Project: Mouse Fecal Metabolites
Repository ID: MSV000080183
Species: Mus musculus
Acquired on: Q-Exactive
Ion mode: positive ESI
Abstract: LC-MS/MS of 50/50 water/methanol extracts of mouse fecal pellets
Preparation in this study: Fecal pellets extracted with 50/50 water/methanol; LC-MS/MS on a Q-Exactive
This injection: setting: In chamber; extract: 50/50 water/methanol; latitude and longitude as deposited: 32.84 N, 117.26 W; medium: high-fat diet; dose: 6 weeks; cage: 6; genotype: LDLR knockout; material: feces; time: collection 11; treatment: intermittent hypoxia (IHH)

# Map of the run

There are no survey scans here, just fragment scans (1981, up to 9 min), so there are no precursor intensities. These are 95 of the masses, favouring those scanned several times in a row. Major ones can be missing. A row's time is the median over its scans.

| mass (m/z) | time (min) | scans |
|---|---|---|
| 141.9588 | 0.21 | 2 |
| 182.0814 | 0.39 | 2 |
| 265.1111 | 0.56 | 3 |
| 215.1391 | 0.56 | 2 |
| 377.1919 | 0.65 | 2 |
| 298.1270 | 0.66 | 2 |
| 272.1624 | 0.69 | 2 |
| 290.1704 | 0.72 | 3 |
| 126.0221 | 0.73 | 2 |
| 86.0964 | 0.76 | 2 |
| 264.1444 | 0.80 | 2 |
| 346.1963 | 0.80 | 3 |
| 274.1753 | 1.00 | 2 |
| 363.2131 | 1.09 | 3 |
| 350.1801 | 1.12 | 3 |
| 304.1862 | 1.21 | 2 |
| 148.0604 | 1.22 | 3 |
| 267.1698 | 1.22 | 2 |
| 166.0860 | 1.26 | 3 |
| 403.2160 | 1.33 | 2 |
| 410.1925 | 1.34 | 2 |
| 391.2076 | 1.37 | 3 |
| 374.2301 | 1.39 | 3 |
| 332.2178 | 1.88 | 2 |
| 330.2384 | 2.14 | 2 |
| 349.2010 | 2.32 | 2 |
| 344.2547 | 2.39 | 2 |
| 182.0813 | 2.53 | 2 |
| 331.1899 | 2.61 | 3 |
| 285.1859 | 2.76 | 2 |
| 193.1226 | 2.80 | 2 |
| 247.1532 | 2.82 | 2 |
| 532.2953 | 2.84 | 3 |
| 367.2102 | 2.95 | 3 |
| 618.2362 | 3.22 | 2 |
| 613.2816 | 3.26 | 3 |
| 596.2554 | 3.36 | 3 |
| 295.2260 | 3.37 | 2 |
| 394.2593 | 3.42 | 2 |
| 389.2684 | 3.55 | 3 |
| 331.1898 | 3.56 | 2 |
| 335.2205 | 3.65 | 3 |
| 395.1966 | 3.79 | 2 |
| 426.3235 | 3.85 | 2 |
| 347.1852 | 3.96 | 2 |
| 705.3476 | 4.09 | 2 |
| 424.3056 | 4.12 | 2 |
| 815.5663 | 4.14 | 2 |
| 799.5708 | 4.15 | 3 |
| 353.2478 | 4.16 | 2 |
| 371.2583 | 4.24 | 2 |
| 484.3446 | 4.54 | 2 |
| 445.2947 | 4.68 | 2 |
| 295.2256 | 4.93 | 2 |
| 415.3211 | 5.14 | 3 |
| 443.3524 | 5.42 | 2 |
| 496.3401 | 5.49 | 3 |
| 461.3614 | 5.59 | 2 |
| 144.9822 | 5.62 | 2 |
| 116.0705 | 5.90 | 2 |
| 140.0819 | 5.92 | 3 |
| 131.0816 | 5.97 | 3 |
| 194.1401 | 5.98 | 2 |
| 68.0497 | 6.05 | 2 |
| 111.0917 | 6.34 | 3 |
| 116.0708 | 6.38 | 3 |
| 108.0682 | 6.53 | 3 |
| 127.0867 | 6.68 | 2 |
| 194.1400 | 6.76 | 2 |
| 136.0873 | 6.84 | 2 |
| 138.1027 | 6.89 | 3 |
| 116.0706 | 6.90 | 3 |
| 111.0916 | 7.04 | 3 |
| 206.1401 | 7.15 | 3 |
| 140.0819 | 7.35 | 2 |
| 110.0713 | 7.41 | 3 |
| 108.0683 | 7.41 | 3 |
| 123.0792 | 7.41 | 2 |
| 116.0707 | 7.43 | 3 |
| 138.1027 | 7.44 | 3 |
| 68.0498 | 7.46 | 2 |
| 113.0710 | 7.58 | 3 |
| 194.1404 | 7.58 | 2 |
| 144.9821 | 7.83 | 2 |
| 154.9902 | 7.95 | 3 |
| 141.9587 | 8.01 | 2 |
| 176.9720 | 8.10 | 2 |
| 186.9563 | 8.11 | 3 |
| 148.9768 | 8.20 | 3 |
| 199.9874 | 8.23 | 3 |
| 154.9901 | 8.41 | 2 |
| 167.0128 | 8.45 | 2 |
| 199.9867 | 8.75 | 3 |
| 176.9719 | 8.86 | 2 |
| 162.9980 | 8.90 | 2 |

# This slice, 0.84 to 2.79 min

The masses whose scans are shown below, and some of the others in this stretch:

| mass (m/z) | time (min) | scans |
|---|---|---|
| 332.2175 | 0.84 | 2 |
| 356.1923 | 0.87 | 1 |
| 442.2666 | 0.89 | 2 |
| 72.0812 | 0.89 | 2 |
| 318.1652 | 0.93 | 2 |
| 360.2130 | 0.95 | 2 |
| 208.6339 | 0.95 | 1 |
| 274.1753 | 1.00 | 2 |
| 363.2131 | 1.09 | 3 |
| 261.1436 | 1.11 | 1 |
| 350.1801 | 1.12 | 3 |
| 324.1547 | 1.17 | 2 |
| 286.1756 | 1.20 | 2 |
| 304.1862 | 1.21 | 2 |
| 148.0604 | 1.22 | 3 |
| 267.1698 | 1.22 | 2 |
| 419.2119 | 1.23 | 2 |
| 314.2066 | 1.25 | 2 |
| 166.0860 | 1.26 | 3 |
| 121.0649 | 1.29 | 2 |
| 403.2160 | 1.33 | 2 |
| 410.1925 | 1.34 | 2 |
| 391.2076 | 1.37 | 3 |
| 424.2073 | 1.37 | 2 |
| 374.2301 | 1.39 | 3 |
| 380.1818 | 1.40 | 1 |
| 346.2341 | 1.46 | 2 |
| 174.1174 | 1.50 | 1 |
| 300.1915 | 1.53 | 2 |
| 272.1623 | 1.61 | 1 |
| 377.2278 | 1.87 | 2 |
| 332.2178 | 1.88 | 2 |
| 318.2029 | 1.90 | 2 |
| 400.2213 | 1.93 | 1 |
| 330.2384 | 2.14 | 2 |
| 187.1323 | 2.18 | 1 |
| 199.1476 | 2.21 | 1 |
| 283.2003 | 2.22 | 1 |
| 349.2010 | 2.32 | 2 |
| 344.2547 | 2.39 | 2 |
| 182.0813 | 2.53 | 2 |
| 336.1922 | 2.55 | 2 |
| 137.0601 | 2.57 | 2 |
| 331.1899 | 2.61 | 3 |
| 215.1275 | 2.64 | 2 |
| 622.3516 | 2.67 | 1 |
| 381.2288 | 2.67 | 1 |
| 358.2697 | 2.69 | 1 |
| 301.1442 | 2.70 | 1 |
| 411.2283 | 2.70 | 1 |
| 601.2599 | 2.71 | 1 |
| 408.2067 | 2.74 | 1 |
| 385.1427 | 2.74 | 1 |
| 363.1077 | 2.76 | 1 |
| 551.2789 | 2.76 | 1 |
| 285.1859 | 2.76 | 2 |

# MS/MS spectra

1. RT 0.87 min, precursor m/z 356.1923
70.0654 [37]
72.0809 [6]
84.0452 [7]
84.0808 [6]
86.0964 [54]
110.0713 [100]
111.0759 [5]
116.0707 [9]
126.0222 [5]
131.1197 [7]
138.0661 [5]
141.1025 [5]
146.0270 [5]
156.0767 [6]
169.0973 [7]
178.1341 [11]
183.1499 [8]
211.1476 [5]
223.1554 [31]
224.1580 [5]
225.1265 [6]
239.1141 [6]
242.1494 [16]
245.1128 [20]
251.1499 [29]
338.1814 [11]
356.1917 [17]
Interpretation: [M+H]+ of C15H25N5O5; a weak lead is CCC(C)C(NC(=O)C(N)Cc1cnc[nH]1)C(=O)NC(CO)C(=O)O or something close to it. Class: Polypeptides.
Assigned peaks: 356.1917 precursor; 338.1814 C15H24N5O4+; 251.1499 C12H19N4O2+; 245.1128 C10H17N2O5+; 242.1494 C11H20N3O3+; 239.1141 C10H15N4O3+; 183.1499 C10H19N2O+; 178.1341 C10H16N3+; 169.0973 C8H13N2O2+; 156.0767 C6H10N3O2+; 141.1025 C7H13N2O+; 138.0661 C6H8N3O+; 116.0707 C5H10NO2+; 110.0713 C5H8N3+; 86.0964 C5H12N+; 84.0808 C5H10N+; 84.0452 C4H6NO+; 72.0809 C4H10N+; 70.0654 C4H8N+

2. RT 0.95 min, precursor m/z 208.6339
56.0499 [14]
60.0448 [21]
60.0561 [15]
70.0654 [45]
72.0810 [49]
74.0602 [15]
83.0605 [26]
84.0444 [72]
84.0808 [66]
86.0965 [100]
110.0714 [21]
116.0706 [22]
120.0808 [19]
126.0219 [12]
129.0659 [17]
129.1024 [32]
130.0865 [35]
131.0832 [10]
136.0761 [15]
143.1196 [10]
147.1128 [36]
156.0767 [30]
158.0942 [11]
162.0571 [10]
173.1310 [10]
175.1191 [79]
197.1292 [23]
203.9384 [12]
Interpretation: Not annotated.

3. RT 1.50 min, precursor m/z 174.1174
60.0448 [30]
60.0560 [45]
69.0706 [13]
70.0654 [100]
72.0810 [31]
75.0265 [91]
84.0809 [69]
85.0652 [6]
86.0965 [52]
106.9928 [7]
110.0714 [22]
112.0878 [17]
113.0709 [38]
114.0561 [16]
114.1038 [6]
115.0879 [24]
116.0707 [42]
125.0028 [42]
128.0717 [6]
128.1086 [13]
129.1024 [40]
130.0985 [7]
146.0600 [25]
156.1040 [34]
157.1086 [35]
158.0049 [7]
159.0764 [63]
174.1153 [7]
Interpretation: No confident match or formula.

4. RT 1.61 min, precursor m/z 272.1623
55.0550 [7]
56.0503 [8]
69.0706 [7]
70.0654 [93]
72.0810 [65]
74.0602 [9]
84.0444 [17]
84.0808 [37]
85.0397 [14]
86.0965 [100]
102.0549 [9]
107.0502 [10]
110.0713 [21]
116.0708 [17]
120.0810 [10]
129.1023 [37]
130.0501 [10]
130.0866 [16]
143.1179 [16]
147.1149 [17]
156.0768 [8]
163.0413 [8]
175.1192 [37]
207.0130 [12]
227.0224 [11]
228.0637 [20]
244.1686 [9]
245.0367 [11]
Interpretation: Small ions: 130.0501 C5H8NO3+, 120.0810 C8H10N+, 116.0708 C5H10NO2+, 107.0502 C7H7O+, 102.0549 C4H8NO2+, 86.0965 C5H12N+, 85.0397 C3H5N2O+, 84.0808 C5H10N+, 84.0444 C4H6NO+, 74.0602 C3H8NO+, 72.0810 C4H10N+, 70.0654 C4H8N+, 69.0706 C5H9+, 56.0503 C3H6N+, 55.0550 C4H7+.

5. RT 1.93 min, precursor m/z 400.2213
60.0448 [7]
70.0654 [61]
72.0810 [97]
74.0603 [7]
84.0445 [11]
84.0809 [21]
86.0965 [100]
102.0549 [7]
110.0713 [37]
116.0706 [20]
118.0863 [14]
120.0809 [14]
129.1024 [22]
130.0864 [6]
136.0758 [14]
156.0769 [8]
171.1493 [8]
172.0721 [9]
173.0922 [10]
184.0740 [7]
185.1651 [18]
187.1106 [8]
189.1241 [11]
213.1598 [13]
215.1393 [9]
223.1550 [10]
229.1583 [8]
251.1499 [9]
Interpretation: Small ions: 120.0809 C8H10N+, 118.0863 C5H12NO2+, 116.0706 C5H10NO2+, 102.0549 C4H8NO2+, 86.0965 C5H12N+, 84.0809 C5H10N+, 84.0445 C4H6NO+, 74.0603 C3H8NO+, 72.0810 C4H10N+, 70.0654 C4H8N+, 60.0448 C2H6NO+.

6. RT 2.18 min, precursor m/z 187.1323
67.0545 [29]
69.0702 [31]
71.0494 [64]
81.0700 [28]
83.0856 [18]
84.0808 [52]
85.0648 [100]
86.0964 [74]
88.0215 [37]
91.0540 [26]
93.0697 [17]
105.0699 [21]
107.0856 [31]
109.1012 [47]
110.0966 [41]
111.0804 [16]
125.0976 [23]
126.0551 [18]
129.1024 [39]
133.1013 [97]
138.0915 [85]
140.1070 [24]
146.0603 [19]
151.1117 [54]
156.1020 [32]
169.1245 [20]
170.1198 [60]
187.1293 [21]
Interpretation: Neutral losses: 2 H2O to 151.1117, 3 H2O to 133.1013. Small ions: 110.0966 C7H12N+, 109.1012 C8H13+, 83.0856 C6H11+, 81.0700 C6H9+, 69.0702 C5H9+, 67.0545 C5H7+.

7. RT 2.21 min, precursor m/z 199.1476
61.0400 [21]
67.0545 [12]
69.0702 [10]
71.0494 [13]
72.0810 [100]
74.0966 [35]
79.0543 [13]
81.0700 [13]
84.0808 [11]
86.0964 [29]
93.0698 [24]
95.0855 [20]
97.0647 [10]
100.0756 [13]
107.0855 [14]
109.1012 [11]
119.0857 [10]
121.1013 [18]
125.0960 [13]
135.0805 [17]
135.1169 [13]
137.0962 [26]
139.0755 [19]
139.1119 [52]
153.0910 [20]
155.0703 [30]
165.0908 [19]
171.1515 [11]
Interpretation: Neutral losses: C6H6 to 121.1013. Small ions: 135.1169 C10H15+, 121.1013 C9H13+, 119.0857 C9H11+, 109.1012 C8H13+, 107.0855 C8H11+, 95.0855 C7H11+, 93.0698 C7H9+, 81.0700 C6H9+, 79.0543 C6H7+, 69.0702 C5H9+, 67.0545 C5H7+.

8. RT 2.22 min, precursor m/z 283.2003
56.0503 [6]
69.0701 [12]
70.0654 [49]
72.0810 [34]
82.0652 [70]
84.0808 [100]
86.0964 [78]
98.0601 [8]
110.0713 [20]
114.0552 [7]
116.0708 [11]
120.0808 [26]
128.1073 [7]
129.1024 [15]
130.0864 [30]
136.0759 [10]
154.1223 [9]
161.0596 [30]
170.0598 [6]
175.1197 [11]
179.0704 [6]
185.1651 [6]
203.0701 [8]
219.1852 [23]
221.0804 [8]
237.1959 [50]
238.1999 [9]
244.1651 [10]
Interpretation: Neutral losses: CH2O2 to 237.1959, CH2O2 + H2O to 219.1852. Ranked ion formulas (unconfirmed): C15H27N2O3+, score 0.69. The first would be C15H26N2O3 as [M+H]+. Under C15H27N2O3+: peaks explained: 237.1959 C14H25N2O+, 219.1852 C14H23N2+, 185.1651 C10H21N2O+, 154.1223 C9H16NO+, 136.0759 C8H10NO+, 130.0864 C6H12NO2+, 129.1024 C6H13N2O+, 128.1073 C7H14NO+, 120.0808 C8H10N+, 116.0708 C5H10NO2+, 114.0552 C5H8NO2+, 98.0601 C5H8NO+, 86.0964 C5H12N+, 84.0808 C5H10N+, 82.0652 C5H8N+, 72.0810 C4H10N+, 70.0654 C4H8N+, 69.0701 C5H9+, 56.0503 C3H6N+.

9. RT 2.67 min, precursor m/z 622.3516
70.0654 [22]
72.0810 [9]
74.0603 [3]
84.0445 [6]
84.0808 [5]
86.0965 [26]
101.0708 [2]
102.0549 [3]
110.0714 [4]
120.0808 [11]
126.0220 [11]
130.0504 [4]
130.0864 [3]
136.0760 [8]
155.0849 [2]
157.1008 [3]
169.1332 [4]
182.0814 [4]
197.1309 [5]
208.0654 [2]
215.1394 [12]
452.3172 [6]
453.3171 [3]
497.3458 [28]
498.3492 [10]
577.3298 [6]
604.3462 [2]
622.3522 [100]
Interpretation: Neutral losses: CH3NO to 577.3298. Small ions: 157.1008 C12H13+, 155.0849 C12H11+, 130.0504 C5H8NO3+, 120.0808 C8H10N+, 102.0549 C4H8NO2+, 101.0708 C4H9N2O+, 86.0965 C5H12N+, 84.0808 C5H10N+, 84.0445 C4H6NO+, 74.0603 C3H8NO+, 72.0810 C4H10N+, 70.0654 C4H8N+.

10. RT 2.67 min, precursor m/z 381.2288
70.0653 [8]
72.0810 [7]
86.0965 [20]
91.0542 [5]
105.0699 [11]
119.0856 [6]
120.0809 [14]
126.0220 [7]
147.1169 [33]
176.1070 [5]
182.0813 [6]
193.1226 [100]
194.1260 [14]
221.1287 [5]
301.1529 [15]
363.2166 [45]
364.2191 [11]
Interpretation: Neutral losses: H2O to 363.2166. Small ions: 147.1169 C11H15+, 120.0809 C8H10N+, 119.0856 C9H11+, 105.0699 C8H9+, 91.0542 C7H7+, 86.0965 C5H12N+, 72.0810 C4H10N+, 70.0653 C4H8N+. Ranked ion formulas (unconfirmed): C22H29N4O2+, score 0.45.

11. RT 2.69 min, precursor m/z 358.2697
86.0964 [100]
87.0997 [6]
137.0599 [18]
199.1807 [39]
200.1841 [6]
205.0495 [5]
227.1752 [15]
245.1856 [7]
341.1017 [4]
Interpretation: Likely formula C18H35N3O4 ([M+H]+, ion C18H36N3O4+).
Possible structures for C18H35N3O4 [M+H]+ (probability): Leu-leu-leu, CC(C)CC(N)C(=O)NC(CC(C)C)C(=O)NC(CC(C)C)C(=O)O (0.15); Ile-Ile-Ile, CCC(C)C(N)C(=O)NC(C(=O)NC(C(=O)O)C(C)CC)C(C)CC (0.04); not listed (0.81)
Assigned peaks: 245.1856 C12H25N2O3+; 227.1752 C12H23N2O2+; 199.1807 C11H23N2O+; 137.0599 C8H9O2+; 86.0964 C5H12N+

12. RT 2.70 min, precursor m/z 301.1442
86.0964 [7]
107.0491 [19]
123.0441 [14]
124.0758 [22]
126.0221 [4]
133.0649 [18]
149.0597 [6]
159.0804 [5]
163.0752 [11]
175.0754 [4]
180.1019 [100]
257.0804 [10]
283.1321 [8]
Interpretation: Tentative composition C18H21O4+. Some main peaks are unassigned, so the spectrum may be mixed.

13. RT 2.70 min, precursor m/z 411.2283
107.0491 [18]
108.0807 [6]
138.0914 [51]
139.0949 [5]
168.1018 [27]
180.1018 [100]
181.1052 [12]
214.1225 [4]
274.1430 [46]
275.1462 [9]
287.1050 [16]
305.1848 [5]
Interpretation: Likely formula C24H30N2O4 ([M+H]+, ion C24H31N2O4+).
Assigned peaks: 305.1848 C17H25N2O3+; 274.1430 C16H20NO3+; 214.1225 C14H16NO+; 180.1018 C10H14NO2+; 168.1018 C9H14NO2+; 138.0914 C8H12NO+; 108.0807 C7H10N+; 107.0491 C7H7O+

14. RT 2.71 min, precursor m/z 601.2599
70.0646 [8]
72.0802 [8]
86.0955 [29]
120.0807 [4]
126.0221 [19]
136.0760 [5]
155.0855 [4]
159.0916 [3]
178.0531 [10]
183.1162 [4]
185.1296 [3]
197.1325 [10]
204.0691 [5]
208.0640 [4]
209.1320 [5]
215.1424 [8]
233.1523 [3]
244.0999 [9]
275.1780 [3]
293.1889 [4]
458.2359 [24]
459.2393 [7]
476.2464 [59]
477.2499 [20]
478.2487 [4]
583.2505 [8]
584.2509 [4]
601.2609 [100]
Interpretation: Neutral losses: H2O to 583.2505. Small ions: 159.0916 C10H11N2+, 155.0855 C12H11+, 120.0807 C8H10N+, 86.0955 C5H12N+, 72.0802 C4H10N+, 70.0646 C4H8N+. Ranked ion formulas (unconfirmed): C27H41N2O13+, score 0.17.

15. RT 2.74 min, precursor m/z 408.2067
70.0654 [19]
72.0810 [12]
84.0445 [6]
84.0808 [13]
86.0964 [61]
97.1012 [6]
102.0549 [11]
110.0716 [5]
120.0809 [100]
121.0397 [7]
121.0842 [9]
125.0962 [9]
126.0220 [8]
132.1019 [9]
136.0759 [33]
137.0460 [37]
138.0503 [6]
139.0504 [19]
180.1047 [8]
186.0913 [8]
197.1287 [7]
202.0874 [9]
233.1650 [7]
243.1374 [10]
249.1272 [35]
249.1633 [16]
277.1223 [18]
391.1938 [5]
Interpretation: Small ions: 120.0809 C8H10N+, 102.0549 C4H8NO2+, 97.1012 C7H13+, 86.0964 C5H12N+, 84.0808 C5H10N+, 84.0445 C4H6NO+, 72.0810 C4H10N+, 70.0654 C4H8N+.

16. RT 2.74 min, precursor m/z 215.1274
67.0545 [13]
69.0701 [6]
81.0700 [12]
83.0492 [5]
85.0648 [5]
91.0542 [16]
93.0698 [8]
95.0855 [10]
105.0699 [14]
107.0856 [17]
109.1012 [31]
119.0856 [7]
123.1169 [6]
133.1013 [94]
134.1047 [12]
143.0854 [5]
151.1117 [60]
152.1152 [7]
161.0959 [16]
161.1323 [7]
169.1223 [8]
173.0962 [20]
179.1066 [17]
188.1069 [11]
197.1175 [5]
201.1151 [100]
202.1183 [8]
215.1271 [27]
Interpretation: Ion formula C11H19O4+; adduct and structure open.
Assigned peaks: 215.1271 precursor; 197.1175 C11H17O3+; 179.1066 C11H15O2+; 169.1223 C10H17O2+; 161.0959 C11H13O+; 151.1117 C10H15O+; 143.0854 C11H11+; 133.1013 C10H13+; 123.1169 C9H15+; 119.0856 C9H11+; 109.1012 C8H13+; 107.0856 C8H11+; 105.0699 C8H9+; 95.0855 C7H11+; 93.0698 C7H9+; 91.0542 C7H7+; 85.0648 C5H9O+; 83.0492 C5H7O+; 81.0700 C6H9+; 69.0701 C5H9+; 67.0545 C5H7+

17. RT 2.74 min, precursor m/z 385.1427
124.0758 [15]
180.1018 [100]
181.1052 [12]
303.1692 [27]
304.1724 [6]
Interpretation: Ranked ion formulas (unconfirmed): C17H25N2O6S+, score 0.29.

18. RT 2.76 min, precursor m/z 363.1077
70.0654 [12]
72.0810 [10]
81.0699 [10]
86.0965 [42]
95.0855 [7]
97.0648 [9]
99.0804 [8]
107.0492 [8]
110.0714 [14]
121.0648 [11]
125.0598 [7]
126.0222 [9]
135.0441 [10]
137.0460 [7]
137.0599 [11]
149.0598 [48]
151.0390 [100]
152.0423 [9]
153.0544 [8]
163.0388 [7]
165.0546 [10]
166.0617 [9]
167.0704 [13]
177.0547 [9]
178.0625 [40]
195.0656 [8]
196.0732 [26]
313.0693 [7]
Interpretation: Small ions: 95.0855 C7H11+, 86.0965 C5H12N+, 81.0699 C6H9+, 72.0810 C4H10N+, 70.0654 C4H8N+.

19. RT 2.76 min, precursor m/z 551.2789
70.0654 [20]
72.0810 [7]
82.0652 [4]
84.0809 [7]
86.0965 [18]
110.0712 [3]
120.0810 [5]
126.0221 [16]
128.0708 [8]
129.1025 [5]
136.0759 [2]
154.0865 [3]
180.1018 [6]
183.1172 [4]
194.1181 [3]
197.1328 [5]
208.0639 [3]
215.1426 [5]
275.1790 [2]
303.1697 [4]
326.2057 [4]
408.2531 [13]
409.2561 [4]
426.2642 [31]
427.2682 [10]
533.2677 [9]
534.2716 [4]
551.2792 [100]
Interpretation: Neutral losses: H2O to 533.2677. Small ions: 120.0810 C8H10N+, 86.0965 C5H12N+, 84.0809 C5H10N+, 82.0652 C5H8N+, 72.0810 C4H10N+, 70.0654 C4H8N+. Ranked ion formulas (unconfirmed): C28H43N2O7S+, score 0.26.

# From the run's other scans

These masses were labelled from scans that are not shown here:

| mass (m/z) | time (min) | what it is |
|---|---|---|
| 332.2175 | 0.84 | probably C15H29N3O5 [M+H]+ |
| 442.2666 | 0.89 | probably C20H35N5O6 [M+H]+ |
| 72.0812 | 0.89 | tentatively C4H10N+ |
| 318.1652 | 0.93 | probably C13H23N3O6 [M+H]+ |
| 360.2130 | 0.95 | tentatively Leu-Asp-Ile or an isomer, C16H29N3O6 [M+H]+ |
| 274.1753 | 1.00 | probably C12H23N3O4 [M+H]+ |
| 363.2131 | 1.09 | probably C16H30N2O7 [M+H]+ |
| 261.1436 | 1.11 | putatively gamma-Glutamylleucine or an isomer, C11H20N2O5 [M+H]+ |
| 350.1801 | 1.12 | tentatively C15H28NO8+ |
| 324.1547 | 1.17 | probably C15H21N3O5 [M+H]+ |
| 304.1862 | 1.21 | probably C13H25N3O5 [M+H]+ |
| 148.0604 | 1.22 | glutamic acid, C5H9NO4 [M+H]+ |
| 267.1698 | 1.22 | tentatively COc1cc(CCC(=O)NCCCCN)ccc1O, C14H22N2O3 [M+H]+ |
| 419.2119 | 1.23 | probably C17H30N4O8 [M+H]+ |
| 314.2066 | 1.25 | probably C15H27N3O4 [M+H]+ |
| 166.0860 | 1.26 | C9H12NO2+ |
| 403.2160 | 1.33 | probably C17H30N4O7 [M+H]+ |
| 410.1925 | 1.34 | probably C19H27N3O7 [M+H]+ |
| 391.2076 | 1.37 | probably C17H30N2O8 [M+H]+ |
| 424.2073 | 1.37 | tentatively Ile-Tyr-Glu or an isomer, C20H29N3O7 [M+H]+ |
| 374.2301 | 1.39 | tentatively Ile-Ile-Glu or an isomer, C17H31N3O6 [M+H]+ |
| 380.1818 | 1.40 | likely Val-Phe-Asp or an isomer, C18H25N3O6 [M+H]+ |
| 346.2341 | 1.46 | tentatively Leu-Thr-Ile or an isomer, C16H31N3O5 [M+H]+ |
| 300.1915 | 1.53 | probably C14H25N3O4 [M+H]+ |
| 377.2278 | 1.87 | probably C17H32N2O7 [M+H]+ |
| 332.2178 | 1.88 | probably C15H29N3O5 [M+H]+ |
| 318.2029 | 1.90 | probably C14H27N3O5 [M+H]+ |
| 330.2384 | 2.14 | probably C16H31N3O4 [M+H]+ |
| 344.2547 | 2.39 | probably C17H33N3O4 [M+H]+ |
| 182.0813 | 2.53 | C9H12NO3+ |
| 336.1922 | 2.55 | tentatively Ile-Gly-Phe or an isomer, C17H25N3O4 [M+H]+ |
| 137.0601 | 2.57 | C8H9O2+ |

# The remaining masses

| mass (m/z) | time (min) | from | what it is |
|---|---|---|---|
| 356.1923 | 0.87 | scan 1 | tentatively CCC(C)C(NC(=O)C(N)Cc1cnc[nH]1)C(=O)NC(CO)C(=O)O or an isomer, C15H25N5O5 [M+H]+ |
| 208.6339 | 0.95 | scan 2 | no label |
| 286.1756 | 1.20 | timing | probably [M+H-H2O]+ of the molecule that gives 304.1862 (C13H25N3O5) |
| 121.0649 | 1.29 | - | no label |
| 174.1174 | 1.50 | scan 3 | no label |
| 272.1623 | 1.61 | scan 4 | no label |
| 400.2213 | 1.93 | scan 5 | no label |
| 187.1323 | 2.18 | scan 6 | no label |
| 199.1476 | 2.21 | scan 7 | no label |
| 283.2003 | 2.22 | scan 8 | no label |
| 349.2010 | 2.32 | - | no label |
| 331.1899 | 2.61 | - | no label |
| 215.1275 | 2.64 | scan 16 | C11H19O4+ |
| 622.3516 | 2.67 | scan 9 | no label |
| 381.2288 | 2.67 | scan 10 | no label |
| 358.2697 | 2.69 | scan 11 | probably C18H35N3O4 [M+H]+ |
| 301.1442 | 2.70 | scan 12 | tentatively C18H21O4+ (the spectrum may be mixed) |
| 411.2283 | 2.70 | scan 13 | probably C24H30N2O4 [M+H]+ |
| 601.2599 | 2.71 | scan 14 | no label |
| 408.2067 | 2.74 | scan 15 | no label |
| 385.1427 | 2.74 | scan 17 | no label |
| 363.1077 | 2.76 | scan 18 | no label |
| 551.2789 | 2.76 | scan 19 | no label |
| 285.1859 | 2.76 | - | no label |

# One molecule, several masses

- At 1.21 min, 2 masses probably come from one molecule, C13H25N3O5: 304.1862 [M+H]+ and 286.1756 [M+H-H2O]+.